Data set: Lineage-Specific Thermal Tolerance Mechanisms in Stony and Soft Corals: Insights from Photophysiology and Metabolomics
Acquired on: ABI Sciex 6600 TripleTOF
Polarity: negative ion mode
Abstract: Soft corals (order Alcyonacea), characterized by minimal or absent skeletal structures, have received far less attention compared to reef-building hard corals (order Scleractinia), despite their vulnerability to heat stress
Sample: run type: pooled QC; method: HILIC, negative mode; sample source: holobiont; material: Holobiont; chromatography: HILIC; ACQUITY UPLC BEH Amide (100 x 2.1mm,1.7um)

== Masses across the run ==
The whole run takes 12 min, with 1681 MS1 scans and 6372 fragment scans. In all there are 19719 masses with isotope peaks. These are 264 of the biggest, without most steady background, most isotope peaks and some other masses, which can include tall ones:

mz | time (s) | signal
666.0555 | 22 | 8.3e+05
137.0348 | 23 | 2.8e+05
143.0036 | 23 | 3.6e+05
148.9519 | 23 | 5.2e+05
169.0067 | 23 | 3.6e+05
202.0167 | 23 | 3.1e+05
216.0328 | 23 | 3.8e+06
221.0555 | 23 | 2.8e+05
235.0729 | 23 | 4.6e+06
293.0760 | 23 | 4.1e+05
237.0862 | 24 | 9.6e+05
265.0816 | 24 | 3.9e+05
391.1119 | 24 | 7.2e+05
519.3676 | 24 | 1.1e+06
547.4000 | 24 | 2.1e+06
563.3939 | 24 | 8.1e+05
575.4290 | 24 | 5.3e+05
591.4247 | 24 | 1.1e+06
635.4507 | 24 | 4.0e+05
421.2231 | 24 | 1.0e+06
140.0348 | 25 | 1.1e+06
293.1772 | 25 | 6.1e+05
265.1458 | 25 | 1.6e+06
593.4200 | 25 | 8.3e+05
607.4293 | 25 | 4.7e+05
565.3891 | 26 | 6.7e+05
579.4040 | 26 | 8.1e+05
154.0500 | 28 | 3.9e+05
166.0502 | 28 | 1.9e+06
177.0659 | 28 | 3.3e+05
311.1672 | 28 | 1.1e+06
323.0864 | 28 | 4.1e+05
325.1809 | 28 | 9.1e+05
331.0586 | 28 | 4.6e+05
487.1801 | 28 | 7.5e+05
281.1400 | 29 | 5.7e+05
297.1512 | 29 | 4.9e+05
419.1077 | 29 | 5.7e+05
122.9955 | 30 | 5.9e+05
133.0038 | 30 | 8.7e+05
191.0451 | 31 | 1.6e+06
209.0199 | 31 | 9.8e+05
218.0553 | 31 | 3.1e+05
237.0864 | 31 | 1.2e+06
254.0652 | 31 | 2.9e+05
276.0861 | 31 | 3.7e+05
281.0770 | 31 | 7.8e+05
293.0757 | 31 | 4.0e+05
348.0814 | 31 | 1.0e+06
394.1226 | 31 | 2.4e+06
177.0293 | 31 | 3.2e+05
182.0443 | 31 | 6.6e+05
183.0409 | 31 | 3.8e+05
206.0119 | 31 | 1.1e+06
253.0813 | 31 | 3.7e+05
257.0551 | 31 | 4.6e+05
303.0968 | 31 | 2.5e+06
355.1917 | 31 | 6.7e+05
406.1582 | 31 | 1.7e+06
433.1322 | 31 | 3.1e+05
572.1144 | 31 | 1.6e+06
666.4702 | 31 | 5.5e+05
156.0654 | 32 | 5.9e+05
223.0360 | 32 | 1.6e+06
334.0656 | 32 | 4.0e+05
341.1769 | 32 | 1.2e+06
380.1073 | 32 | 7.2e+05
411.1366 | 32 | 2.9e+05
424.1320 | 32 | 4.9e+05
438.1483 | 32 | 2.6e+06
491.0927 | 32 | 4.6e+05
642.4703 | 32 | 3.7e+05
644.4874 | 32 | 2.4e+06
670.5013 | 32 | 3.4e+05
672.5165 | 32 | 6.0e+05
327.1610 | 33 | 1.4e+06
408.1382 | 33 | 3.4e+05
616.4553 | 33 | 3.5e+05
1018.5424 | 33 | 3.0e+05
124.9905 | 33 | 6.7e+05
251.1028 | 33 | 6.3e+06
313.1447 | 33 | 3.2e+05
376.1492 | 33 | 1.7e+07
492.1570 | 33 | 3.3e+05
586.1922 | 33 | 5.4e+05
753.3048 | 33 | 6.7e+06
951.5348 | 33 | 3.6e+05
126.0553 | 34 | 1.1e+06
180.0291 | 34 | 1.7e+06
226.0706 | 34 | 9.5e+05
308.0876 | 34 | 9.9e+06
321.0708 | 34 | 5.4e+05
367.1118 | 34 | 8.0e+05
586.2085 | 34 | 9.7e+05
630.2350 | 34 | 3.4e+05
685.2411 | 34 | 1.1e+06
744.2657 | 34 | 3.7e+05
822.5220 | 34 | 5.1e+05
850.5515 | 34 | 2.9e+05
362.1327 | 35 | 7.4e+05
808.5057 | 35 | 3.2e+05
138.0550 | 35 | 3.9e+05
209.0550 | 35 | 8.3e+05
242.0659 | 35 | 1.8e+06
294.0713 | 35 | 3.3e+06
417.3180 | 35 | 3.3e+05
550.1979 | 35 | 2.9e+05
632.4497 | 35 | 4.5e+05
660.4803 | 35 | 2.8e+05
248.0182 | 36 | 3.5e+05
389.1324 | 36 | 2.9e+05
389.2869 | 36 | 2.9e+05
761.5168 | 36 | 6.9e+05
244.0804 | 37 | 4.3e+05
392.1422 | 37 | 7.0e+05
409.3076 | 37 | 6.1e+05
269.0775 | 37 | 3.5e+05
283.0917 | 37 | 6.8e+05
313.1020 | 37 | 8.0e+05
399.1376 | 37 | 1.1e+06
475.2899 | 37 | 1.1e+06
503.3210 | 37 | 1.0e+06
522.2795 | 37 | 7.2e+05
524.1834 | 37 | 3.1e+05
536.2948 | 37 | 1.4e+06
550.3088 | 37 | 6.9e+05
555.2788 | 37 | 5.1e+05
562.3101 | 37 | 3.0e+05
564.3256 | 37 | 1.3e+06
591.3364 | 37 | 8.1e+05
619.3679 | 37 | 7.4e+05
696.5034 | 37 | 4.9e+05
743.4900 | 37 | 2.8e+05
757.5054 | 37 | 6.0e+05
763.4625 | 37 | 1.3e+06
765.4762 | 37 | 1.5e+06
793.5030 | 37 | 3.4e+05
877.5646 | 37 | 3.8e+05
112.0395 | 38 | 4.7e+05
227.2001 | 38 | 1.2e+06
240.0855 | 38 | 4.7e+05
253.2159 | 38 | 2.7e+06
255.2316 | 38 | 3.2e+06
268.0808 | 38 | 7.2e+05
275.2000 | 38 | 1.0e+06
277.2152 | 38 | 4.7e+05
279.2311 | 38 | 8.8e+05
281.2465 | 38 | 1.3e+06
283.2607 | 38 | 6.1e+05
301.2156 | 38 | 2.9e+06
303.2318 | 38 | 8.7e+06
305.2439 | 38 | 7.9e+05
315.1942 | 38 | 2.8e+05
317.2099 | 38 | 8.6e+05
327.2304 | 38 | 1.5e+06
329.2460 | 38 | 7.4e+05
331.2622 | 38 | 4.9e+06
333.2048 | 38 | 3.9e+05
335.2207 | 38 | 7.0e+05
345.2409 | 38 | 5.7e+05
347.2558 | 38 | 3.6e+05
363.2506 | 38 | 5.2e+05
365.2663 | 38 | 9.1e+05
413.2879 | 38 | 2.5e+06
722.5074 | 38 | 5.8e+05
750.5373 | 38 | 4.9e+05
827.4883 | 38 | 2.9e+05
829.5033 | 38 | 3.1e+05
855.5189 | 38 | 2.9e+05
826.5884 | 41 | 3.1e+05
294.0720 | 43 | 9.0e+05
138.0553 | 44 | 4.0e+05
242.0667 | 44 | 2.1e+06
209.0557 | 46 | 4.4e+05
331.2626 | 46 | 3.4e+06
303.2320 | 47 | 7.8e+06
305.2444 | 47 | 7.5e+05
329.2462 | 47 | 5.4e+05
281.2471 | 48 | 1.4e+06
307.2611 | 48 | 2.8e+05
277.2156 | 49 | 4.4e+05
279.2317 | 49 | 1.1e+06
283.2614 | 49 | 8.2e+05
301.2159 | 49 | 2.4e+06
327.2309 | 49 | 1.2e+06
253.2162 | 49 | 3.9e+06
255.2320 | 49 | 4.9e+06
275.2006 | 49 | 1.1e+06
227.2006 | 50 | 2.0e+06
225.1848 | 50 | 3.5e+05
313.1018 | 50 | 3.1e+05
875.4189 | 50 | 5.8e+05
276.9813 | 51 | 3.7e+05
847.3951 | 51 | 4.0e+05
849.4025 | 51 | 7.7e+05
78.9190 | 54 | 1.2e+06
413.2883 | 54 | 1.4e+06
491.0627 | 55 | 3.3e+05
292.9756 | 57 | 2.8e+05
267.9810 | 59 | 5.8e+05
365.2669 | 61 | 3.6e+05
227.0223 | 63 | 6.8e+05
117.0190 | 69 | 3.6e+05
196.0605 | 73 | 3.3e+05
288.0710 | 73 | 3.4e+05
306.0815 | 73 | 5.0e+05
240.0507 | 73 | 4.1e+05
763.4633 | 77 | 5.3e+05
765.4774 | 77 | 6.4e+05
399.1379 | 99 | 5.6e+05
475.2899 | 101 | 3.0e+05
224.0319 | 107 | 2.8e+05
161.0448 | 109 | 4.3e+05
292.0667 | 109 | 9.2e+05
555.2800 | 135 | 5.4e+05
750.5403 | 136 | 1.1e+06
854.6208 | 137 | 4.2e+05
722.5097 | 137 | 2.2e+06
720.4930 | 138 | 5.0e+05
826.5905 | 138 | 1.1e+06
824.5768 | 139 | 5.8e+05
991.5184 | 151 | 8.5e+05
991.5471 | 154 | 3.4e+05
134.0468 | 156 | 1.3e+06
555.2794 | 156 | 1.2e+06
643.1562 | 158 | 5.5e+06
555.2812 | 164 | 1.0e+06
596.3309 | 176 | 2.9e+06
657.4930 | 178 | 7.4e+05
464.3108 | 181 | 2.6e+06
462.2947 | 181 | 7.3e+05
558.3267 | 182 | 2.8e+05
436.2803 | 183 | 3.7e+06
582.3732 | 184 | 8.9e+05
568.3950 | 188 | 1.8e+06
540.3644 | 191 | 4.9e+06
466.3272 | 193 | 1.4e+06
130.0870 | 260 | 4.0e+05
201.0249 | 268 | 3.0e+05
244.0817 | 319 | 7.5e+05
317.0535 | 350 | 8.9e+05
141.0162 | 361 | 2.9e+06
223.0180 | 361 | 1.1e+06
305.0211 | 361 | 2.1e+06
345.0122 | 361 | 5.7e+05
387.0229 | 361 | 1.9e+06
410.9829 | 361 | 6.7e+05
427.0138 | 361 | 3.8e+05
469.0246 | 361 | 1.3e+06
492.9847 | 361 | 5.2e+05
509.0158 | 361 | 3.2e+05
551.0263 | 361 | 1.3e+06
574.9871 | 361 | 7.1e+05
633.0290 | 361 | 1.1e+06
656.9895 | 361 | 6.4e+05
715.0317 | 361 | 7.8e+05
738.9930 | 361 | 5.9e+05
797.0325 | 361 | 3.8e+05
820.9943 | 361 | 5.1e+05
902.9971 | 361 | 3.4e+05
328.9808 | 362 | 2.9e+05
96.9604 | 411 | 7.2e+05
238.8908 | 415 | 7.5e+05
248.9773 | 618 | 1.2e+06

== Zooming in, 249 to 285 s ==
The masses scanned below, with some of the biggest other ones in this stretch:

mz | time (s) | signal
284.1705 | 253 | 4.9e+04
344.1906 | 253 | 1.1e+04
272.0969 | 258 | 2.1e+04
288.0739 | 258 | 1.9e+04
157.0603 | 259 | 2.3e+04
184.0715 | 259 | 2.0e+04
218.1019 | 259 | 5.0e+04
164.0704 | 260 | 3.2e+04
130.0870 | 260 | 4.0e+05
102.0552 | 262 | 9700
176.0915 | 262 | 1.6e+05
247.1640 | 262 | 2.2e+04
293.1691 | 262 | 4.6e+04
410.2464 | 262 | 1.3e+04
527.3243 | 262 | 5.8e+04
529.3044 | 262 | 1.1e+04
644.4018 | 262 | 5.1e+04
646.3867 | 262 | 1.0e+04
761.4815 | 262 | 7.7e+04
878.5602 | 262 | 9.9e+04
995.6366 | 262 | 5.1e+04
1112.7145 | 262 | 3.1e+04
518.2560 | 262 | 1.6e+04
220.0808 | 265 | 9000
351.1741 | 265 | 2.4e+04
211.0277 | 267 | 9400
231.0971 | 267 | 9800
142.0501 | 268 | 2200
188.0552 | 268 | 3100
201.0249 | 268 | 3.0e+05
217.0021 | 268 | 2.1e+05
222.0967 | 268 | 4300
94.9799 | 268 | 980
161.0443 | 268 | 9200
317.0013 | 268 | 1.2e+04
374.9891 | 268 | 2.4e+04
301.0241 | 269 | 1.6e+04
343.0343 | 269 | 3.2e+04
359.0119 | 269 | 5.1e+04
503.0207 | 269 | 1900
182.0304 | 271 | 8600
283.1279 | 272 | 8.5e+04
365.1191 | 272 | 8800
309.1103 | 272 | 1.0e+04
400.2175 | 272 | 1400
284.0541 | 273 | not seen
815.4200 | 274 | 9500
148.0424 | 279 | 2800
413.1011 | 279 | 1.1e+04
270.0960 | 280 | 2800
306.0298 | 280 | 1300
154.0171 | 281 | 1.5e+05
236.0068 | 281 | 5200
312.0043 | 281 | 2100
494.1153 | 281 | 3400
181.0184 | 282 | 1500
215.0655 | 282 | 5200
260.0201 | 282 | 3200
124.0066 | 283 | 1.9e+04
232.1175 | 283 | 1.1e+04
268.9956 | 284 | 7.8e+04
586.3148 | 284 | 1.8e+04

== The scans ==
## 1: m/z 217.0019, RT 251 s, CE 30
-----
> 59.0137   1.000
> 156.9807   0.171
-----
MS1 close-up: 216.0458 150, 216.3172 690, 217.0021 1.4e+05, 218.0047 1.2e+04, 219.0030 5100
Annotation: Mass differences fit C2H4O2 to 156.9807. Fragments with one fitting formula: 59.0137 C2H3O2-. Ranked ion formulas (unconfirmed): C4H11O6P2-, score 0.34; C5H5N4O4S-, score 0.20. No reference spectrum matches.

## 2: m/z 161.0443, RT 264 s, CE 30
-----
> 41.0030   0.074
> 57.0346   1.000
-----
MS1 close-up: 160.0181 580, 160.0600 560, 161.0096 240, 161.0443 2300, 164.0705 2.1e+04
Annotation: Composition C6H9O5-; not identified further. (p = 0.99).
Fragment ions:
  m/z 41.0030 C2HO-
  m/z 57.0346 C3H5O-

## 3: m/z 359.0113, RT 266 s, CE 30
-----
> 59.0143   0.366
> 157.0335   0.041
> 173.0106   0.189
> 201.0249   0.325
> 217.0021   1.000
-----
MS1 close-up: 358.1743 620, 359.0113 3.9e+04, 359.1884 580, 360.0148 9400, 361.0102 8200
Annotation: Fragments with one fitting formula: 59.0143 C2H3O2-. Ranked ion formulas (unconfirmed): C10H15O10S2-, score 0.59; C13H13O8P2-, score 0.18. The first would be C10H16O10S2 as [M-H]-. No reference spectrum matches.

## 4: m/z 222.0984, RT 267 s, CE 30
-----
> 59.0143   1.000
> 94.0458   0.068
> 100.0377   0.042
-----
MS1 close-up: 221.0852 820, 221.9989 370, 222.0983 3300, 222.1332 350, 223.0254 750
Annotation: Composition C8H16NO6-; not identified further. This scan alone may not settle the call. (p = 0.97).
Fragment ions:
  m/z 59.0143 C2H3O2-

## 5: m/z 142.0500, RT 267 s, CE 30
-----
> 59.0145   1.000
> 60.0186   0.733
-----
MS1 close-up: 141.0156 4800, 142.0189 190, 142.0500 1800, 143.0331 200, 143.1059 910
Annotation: Likely formula C6H9NO3 ([M-H]-, ion C6H8NO3-). (p = 0.74).
Fragment ions:
  m/z 59.0145 C2H3O2- (C4H5NO lost)

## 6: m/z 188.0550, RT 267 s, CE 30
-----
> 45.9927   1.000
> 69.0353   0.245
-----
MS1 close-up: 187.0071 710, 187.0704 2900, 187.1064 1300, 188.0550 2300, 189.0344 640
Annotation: Elutes with scan 5, and the two masses fit one molecule, C6H9NO3, as [M-H]- there and [M+HCOO]- here. So this ion is probably C7H10NO5-.
Fragment ions:
  m/z 69.0353 C4H5O-

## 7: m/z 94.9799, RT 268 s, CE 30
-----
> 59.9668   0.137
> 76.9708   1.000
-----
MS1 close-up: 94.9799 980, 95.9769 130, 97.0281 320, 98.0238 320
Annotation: Composition CH3O3S-; not identified further. This scan alone may not settle the call. (p = 0.98).
Fragment ions:
  m/z 76.9708 CHO2S- (H2O lost)
Chance of each structure for CH4O3S [M-H]-:
  0.11 Methanesulfonic acid, CS(=O)(=O)O
  0.03 hydroxymethanesulfinic acid, O=S(O)CO
  0.03 sulfanylmethanetriol, OC(O)(O)S
  0.83 none of these

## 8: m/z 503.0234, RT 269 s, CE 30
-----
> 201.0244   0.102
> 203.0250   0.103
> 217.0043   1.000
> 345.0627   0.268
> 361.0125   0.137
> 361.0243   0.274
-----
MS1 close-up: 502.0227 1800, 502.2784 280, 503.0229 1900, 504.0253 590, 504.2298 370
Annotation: Ranked ion formulas (unconfirmed): C18H16O15P-, score 0.40. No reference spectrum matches.

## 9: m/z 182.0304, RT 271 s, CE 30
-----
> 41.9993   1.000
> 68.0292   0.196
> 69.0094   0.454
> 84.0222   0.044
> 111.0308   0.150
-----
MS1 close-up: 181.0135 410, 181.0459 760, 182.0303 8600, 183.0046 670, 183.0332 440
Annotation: Likely formula C5H5N5O3 ([M-H]-, ion C5H4N5O3-). (p = 0.96).
Fragment ions:
  m/z 41.9993 CNO-
  m/z 69.0094 C2HN2O-
Chance of each structure for C5H5N5O3 [M-H]-:
  0.22 Spiroiminodihydantoin, NC1=NC2(NC(=O)NC2=O)C(=O)N1
  0.12 5-amino-3,7-dihydropurine-2,6,8-trione, NC12NC(=O)N=C1NC(=O)NC2=O
  0.05 2-amino-4-hydroxy-1,9-dihydropurine-6,8-dione, NC1=NC2(O)NC(=O)N=C2C(=O)N1
  0.61 none of these

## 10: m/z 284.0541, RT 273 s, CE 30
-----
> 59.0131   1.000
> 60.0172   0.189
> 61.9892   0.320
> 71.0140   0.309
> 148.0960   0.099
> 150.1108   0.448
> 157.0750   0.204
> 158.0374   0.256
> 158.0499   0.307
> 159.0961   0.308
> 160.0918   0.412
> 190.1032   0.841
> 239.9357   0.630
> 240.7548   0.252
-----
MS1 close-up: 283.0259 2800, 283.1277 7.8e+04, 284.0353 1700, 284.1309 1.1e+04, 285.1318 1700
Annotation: Fragments with one fitting formula: 148.0960 C6H14NO3-, 71.0140 C3H3O2-, 59.0131 C2H3O2-. No confident formula. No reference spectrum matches.

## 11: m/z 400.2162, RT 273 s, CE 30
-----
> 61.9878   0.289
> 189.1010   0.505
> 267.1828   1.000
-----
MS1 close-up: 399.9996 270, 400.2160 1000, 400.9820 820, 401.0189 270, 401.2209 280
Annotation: Ion formula probably C17H30N5O6-. This scan alone may not settle the call. (p = 0.77)

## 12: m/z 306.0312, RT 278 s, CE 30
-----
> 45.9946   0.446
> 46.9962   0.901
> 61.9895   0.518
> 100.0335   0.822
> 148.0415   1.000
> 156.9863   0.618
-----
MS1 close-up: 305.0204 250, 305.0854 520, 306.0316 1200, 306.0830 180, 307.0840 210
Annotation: Ion formula probably C10H12NO8S-. This ion alone may not settle the call. (p = 0.66).
Fragment ions:
  m/z 46.9962 CH3S-
  m/z 148.0415 C8H6NO2-

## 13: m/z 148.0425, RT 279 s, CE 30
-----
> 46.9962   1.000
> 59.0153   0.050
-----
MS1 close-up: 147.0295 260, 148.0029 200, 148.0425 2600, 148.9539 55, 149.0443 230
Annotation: Likely Methionine, CSCCC(N)C(=O)O (C5H11NO2S, [M-H]-). (p = 0.84). Class: Carboxylic acids and derivatives. This scan alone may not settle the call.
Fragment ions:
  m/z 46.9962 CH3S-
  m/z 59.0153 C2H3O2- acetate or sugar cross-ring ion
Chance of each structure for C5H11NO2S [M-H]-:
  0.84 Methionine, CSCCC(N)C(=O)O
  0.16 none of these

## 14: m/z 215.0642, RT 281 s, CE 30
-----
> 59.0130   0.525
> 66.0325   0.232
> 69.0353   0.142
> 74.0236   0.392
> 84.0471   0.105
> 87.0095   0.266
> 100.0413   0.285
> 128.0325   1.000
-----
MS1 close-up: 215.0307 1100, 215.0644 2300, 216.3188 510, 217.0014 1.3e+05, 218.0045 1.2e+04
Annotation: Ion formula probably C8H11N2O5-. (p = 0.50).
Fragment ions:
  m/z 59.0130 C2H3O2-
  m/z 69.0353 C4H5O-
  m/z 74.0236 C2H4NO2-
  m/z 84.0471 C4H6NO-
  m/z 87.0095 C3H3O3-
  m/z 100.0413 C4H6NO2-

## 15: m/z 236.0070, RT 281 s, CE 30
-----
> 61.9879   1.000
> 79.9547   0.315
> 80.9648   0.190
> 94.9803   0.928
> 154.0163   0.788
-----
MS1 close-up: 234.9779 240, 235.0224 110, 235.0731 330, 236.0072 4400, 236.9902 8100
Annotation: Ranked ion formulas (unconfirmed): C7H10NO4S2-, score 0.22; C5H7N3O6P-, score 0.11. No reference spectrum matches.

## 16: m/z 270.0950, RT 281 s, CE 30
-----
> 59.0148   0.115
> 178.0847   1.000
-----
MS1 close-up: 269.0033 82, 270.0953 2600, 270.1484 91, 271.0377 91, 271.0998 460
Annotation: Composition C12H16NO6-; not identified further. This scan alone may not settle the call.

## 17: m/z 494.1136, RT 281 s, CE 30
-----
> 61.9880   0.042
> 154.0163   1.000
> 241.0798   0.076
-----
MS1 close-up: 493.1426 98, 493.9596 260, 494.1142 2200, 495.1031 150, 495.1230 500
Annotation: Ranked ion formulas (unconfirmed): C22H24NO10S-, score 0.18. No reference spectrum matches.

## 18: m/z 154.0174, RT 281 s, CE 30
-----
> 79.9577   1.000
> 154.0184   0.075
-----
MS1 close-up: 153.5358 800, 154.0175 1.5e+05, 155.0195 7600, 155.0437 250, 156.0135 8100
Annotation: Likely formula C3H9NO4S ([M-H]-, ion C3H8NO4S-). (p = 1.00)

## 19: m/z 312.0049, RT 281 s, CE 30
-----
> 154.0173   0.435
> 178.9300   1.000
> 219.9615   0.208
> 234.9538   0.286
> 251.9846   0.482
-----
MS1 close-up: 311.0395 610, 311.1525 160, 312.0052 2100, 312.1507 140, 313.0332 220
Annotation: Likely inorganic or metal-containing ion. This scan alone may not settle the call. (p = 0.78)

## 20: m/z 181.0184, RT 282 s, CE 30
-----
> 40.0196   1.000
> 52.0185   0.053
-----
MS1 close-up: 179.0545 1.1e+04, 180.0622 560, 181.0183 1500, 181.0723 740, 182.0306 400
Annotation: Ranked ion formulas (unconfirmed): C6H5N4OS-, score 0.76; C8H6ClN2O-, score 0.21. The first would be C6H6N4OS as [M-H]-. If C6H5N4OS-: peaks explained: 52.0185 C3H2N-, 40.0196 C2H2N-. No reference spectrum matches.

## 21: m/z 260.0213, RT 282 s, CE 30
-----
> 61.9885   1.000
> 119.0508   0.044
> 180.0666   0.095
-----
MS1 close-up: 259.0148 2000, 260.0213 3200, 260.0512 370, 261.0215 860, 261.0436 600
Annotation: Ion formula probably C9H10NO6S-. (p = 0.57).
Fragment ions:
  m/z 119.0508 C8H7O-
  m/z 180.0666 C9H10NO3- (SO3 lost)

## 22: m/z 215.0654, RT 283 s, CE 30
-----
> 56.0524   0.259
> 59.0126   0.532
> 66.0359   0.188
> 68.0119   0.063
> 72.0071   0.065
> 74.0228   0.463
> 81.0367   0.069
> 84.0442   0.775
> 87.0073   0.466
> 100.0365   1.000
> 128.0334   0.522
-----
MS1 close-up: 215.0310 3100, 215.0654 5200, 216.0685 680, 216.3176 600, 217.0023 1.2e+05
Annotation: Ion formula probably C8H11N2O5-. (p = 0.50).
Fragment ions:
  m/z 59.0126 C2H3O2-
  m/z 66.0359 C4H4N-
  m/z 72.0071 C2H2NO2-
  m/z 74.0228 C2H4NO2-
  m/z 84.0442 C4H6NO-
  m/z 87.0073 C3H3O3-
  m/z 128.0334 C5H6NO3- (C3H5NO2 lost)

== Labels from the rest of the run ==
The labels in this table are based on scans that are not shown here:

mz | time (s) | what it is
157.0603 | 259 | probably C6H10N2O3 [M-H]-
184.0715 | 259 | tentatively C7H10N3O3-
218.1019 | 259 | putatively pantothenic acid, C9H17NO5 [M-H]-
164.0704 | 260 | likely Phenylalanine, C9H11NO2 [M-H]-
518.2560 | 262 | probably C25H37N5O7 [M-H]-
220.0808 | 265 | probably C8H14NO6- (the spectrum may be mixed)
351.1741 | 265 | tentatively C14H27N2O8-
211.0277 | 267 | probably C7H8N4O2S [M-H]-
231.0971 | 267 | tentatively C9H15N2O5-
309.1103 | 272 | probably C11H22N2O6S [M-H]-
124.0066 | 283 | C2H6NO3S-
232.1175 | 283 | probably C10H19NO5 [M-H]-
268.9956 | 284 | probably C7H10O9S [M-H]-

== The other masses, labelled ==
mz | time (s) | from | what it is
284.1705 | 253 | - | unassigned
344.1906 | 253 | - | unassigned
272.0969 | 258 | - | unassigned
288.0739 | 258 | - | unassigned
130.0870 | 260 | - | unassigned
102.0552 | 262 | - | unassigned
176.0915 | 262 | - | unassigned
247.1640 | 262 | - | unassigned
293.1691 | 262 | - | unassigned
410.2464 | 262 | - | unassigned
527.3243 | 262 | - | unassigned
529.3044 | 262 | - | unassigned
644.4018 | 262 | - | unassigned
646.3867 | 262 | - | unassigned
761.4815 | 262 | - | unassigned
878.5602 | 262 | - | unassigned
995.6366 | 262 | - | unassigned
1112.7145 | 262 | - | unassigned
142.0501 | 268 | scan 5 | probably C6H9NO3 [M-H]-
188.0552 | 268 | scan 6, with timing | probably [M+HCOO]- of the molecule that gives 142.0501 (C6H9NO3)
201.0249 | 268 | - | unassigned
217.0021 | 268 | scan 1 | unassigned
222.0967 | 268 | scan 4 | probably C8H16NO6-
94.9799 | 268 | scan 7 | probably CH3O3S-
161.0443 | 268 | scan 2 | C6H9O5-
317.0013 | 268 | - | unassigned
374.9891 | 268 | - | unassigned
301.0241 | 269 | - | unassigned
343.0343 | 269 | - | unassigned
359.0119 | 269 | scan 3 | unassigned
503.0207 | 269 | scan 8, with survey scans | probably an isotope peak of 501.0210
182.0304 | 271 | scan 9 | probably C5H5N5O3 [M-H]-
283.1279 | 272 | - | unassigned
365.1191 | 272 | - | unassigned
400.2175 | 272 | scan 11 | tentatively C17H30N5O6-
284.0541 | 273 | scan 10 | unassigned
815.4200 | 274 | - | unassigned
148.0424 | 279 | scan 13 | likely Methionine, C5H11NO2S [M-H]-
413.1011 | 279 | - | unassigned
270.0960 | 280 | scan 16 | probably C12H16NO6-
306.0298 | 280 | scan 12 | tentatively C10H12NO8S-
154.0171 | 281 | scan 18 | probably C3H9NO4S [M-H]-
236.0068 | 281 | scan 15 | unassigned
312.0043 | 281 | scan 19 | probably an inorganic or metal-containing ion
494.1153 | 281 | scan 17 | unassigned
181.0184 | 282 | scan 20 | unassigned
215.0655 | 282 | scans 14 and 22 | tentatively C8H11N2O5-
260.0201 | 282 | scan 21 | tentatively C9H10NO6S-
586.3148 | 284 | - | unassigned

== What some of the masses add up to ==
- At 268 s, 2 masses probably come from one molecule, C6H9NO3: 142.0501 [M-H]- and 188.0552 [M+HCOO]-.